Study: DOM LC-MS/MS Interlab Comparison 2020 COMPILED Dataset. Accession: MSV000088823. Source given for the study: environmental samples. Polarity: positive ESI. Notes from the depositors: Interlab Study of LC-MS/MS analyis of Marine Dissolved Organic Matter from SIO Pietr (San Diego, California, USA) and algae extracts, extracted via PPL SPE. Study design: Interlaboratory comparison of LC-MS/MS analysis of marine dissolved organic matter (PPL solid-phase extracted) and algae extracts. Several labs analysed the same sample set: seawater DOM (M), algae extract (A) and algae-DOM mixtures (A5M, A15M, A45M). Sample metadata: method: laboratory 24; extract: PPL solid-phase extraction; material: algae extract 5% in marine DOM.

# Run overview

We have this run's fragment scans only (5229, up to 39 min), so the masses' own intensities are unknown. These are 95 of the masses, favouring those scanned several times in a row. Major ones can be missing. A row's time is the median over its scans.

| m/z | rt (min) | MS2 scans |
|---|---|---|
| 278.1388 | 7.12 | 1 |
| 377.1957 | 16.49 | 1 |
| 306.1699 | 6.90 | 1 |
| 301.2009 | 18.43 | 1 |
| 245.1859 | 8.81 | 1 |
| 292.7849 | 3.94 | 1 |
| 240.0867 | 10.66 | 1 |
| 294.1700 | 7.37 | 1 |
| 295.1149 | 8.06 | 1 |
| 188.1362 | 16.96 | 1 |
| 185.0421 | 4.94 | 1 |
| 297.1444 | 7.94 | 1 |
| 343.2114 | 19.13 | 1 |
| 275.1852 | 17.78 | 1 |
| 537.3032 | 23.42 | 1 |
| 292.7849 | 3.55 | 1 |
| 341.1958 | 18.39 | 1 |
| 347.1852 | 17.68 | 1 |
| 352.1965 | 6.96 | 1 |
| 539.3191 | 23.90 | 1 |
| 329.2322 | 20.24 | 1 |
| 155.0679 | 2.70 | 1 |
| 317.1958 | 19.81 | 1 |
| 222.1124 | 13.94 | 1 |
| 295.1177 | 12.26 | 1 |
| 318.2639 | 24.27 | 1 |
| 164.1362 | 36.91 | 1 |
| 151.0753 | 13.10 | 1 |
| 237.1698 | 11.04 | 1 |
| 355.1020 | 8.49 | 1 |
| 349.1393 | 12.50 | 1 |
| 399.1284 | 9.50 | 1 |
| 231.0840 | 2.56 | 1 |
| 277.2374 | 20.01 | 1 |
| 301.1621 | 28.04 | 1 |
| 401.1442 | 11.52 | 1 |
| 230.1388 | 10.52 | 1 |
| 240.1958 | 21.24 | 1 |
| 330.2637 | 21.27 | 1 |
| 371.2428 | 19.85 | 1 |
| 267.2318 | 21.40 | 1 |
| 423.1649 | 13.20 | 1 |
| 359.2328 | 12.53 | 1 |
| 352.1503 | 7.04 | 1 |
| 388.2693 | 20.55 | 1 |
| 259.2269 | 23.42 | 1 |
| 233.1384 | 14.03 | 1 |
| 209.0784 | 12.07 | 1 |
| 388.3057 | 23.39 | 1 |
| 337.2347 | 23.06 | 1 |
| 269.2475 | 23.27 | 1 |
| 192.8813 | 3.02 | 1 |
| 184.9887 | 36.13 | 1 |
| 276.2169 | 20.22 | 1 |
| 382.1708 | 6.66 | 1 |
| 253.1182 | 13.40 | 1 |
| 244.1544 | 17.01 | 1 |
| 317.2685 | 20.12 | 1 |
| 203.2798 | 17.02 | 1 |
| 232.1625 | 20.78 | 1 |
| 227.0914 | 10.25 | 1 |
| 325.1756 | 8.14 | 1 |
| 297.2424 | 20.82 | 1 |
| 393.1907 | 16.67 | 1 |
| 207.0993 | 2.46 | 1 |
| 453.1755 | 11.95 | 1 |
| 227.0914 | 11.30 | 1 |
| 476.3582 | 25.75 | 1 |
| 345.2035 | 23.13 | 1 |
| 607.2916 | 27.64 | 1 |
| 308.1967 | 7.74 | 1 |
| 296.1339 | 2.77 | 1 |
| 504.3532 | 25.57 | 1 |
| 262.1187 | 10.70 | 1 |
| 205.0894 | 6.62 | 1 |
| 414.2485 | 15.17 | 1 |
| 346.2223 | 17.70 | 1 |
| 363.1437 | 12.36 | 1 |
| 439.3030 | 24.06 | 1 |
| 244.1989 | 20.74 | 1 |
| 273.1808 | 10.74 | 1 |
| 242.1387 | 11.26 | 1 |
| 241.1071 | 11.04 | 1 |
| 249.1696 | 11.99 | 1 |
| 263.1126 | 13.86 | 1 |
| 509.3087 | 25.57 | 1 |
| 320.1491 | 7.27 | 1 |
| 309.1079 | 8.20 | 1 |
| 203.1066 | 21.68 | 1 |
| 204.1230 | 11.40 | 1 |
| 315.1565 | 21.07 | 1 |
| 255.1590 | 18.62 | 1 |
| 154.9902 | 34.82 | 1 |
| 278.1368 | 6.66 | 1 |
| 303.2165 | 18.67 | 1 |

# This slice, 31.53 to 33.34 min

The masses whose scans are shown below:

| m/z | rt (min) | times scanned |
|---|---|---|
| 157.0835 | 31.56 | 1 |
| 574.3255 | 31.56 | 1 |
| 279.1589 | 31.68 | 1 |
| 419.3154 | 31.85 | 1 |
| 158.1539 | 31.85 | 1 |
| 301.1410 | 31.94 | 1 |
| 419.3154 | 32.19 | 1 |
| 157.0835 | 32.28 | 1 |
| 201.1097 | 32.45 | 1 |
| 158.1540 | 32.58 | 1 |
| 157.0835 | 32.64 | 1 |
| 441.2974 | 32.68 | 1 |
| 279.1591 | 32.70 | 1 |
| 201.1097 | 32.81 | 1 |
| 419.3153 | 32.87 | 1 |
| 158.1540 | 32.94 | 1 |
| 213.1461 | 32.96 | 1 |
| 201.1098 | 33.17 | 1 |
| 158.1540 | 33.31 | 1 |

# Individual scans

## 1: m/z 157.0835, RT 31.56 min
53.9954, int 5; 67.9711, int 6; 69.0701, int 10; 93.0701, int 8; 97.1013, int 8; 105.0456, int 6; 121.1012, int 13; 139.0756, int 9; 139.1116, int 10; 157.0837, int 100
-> Ion formula probably C6H14NaO3+. This spectrum alone may not be enough to confirm it.

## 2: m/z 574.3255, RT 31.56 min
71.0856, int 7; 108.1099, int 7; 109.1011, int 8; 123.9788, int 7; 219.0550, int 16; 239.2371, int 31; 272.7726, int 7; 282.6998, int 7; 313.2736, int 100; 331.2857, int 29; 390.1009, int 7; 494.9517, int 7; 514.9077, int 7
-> Tentatively the lipid SQMG 16:0 (C25H48O11S, [M+NH4]+). Estimated probability 0.55.
Annotated peaks: 313.2736 C19H37O3+; 239.2371 C16H31O+; 109.1011 C8H13+; 71.0856 C5H11+

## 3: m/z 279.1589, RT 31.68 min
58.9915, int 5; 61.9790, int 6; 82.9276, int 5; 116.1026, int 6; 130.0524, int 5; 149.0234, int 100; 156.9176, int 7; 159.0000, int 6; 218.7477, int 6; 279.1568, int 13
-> Likely formula C16H22O4 ([M+H]+, ion C16H23O4+). Estimated probability 0.82. Likely class: Benzene and substituted derivatives.
Annotated peaks: 279.1568 C16H23O4+ (precursor); 149.0234 C8H5O3+
Possible structures for C16H22O4 [M+H]+ (probability): Octyl hydrogen phthalate, CCCCCCCCOC(=O)c1ccccc1C(=O)O: 0.15; Diisobutyl phthalate, CC(C)COC(=O)c1ccccc1C(=O)OCC(C)C: 0.04; Dibutyl phthalate, CCCCOC(=O)c1ccccc1C(=O)OCCCC: 0.04; none of these: 0.77

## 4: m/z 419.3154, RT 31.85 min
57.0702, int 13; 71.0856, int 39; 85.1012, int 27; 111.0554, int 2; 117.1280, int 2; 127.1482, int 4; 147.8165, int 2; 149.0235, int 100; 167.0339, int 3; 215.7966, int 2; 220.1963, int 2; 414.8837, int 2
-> Tentative formulas, best first: C26H43O4+ 0.87. Under C26H43O4+: fragment formulas: 149.0235 C8H5O3+, 85.1012 C6H13+, 71.0856 C5H11+, 57.0702 C4H9+. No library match. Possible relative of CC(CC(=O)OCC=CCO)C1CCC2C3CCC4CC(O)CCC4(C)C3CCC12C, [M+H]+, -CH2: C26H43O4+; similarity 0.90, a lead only.

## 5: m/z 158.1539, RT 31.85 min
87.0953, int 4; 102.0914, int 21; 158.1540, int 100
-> Likely formula C9H19NO ([M+H]+, ion C9H20NO+). A better scan would help confirm this. Estimated probability 0.84.
Annotated peaks: 158.1540 C9H20NO+ (precursor); 102.0914 C5H12NO+ (loss of C4H8)

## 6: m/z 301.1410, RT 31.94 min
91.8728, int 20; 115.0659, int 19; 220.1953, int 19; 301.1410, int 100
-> Composition C16H22NaO4+; not identified further. Another ion of the same compound would help confirm this.

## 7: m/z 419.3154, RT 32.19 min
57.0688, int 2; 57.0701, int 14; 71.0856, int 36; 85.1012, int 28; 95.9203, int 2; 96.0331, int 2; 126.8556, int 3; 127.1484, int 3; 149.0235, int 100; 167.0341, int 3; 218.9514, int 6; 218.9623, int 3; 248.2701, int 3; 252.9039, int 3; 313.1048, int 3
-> Tentative formulas, best first: C26H43O4+ 0.81. If right, neutral C26H42O4, [M+H]+. Under C26H43O4+: fragment formulas: 149.0235 C8H5O3+, 85.1012 C6H13+, 71.0856 C5H11+, 57.0701 C4H9+. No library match.

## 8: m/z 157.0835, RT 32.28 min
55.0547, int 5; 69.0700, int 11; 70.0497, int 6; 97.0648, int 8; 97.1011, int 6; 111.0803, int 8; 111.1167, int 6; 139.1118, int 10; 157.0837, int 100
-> Ion formula probably C6H14NaO3+. A better scan would help confirm this.

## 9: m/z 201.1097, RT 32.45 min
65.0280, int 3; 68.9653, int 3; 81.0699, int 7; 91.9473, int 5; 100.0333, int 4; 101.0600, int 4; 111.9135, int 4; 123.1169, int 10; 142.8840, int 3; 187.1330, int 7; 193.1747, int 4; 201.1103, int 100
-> Ion formula probably C8H18NaO4+. A better scan would help confirm this.

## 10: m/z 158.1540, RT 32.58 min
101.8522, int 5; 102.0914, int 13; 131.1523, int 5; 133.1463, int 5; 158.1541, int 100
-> Likely formula C9H19NO ([M+H]+, ion C9H20NO+).

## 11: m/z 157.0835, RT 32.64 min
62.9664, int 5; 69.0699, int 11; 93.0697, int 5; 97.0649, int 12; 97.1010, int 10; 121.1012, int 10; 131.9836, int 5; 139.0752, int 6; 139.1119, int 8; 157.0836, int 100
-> Ion formula probably C6H14NaO3+. This spectrum alone may not be enough to confirm it.

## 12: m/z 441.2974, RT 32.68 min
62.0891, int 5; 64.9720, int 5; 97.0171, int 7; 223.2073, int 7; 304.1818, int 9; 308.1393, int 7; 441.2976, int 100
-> Composition C26H42NaO4+; not identified further. Another ion of the same compound would help confirm this.

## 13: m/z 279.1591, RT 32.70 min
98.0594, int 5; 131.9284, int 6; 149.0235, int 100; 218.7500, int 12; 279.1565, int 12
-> Likely formula C16H22O4 ([M+H]+, ion C16H23O4+). Estimated probability 0.83. Likely class: Benzene and substituted derivatives.
Annotated peaks: 279.1565 C16H23O4+ (precursor); 149.0235 C8H5O3+
Possible structures for C16H22O4 [M+H]+ (probability): Dibutyl phthalate, CCCCOC(=O)c1ccccc1C(=O)OCCCC: 0.26; Octyl hydrogen phthalate, CCCCCCCCOC(=O)c1ccccc1C(=O)O: 0.05; Diisobutyl phthalate, CC(C)COC(=O)c1ccccc1C(=O)OCC(C)C: 0.05; none of these: 0.64

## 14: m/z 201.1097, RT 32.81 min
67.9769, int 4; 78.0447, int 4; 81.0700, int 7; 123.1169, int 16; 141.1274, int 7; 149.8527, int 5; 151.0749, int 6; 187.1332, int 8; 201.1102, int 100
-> Ion formula probably C8H18NaO4+. This spectrum alone may not be enough to confirm it.

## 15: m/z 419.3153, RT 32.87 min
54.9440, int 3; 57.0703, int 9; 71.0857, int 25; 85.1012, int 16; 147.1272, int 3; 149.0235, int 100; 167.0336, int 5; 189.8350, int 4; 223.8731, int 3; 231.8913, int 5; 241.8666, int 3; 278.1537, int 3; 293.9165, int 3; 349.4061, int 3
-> Tentative formulas, best first: C26H43O4+ 0.85. If right, neutral C26H42O4, [M+H]+. Under C26H43O4+: peaks explained: 167.0336 C8H7O4+, 149.0235 C8H5O3+, 85.1012 C6H13+, 71.0857 C5H11+, 57.0703 C4H9+. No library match.

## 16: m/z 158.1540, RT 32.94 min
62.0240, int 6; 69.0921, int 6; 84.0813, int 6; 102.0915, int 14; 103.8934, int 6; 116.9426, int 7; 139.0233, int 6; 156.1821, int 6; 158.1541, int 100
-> Likely formula C9H19NO ([M+H]+, ion C9H20NO+).

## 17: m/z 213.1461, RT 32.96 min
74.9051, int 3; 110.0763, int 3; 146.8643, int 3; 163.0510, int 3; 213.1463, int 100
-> Composition C10H22NaO3+; not identified further. Another ion of the same compound would help confirm this.

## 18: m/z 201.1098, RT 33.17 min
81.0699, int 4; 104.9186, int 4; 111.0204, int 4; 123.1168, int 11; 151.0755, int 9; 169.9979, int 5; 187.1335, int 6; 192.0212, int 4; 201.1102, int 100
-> Ion formula probably C8H18NaO4+. This spectrum alone may not be enough to confirm it.

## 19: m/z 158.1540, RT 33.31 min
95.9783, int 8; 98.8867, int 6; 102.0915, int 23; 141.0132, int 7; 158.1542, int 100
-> Likely formula C9H19NO ([M+H]+, ion C9H20NO+). Estimated probability 0.90.
Annotated peaks: 158.1542 C9H20NO+ (precursor); 102.0915 C5H12NO+ (loss of C4H8)

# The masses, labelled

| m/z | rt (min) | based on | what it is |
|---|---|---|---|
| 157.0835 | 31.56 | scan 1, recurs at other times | tentatively C6H14NaO3+ (perhaps background, or a peak's tail) |
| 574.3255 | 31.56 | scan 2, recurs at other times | tentatively SQMG 16:0, C25H48O11S [M+NH4]+ (perhaps background, or a peak's tail) |
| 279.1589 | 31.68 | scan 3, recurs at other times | probably C16H22O4 [M+H]+ (perhaps background, or a peak's tail) |
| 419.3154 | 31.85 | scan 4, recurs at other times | unlabelled (perhaps background, or a peak's tail) |
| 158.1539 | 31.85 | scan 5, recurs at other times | probably C9H19NO [M+H]+ (perhaps background, or a peak's tail) |
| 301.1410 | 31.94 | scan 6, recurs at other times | probably C16H22NaO4+ (perhaps background, or a peak's tail) |
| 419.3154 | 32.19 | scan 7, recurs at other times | unlabelled (perhaps background, or a peak's tail) |
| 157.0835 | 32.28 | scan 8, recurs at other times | tentatively C6H14NaO3+ (perhaps background, or a peak's tail) |
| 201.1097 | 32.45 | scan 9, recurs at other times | tentatively C8H18NaO4+ (perhaps background, or a peak's tail) |
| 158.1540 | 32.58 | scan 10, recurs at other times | probably C9H19NO [M+H]+ (perhaps background, or a peak's tail) |
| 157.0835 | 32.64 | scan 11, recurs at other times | tentatively C6H14NaO3+ (perhaps background, or a peak's tail) |
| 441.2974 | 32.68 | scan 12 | probably C26H42NaO4+ |
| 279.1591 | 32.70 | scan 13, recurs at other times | probably C16H22O4 [M+H]+ (perhaps background, or a peak's tail) |
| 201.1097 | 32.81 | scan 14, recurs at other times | tentatively C8H18NaO4+ (perhaps background, or a peak's tail) |
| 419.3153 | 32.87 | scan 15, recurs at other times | unlabelled (perhaps background, or a peak's tail) |
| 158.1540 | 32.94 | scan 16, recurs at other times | probably C9H19NO [M+H]+ (perhaps background, or a peak's tail) |
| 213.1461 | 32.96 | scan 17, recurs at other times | probably C10H22NaO3+ (perhaps background, or a peak's tail) |
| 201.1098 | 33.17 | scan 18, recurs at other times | tentatively C8H18NaO4+ (perhaps background, or a peak's tail) |
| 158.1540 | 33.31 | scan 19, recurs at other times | probably C9H19NO [M+H]+ (perhaps background, or a peak's tail) |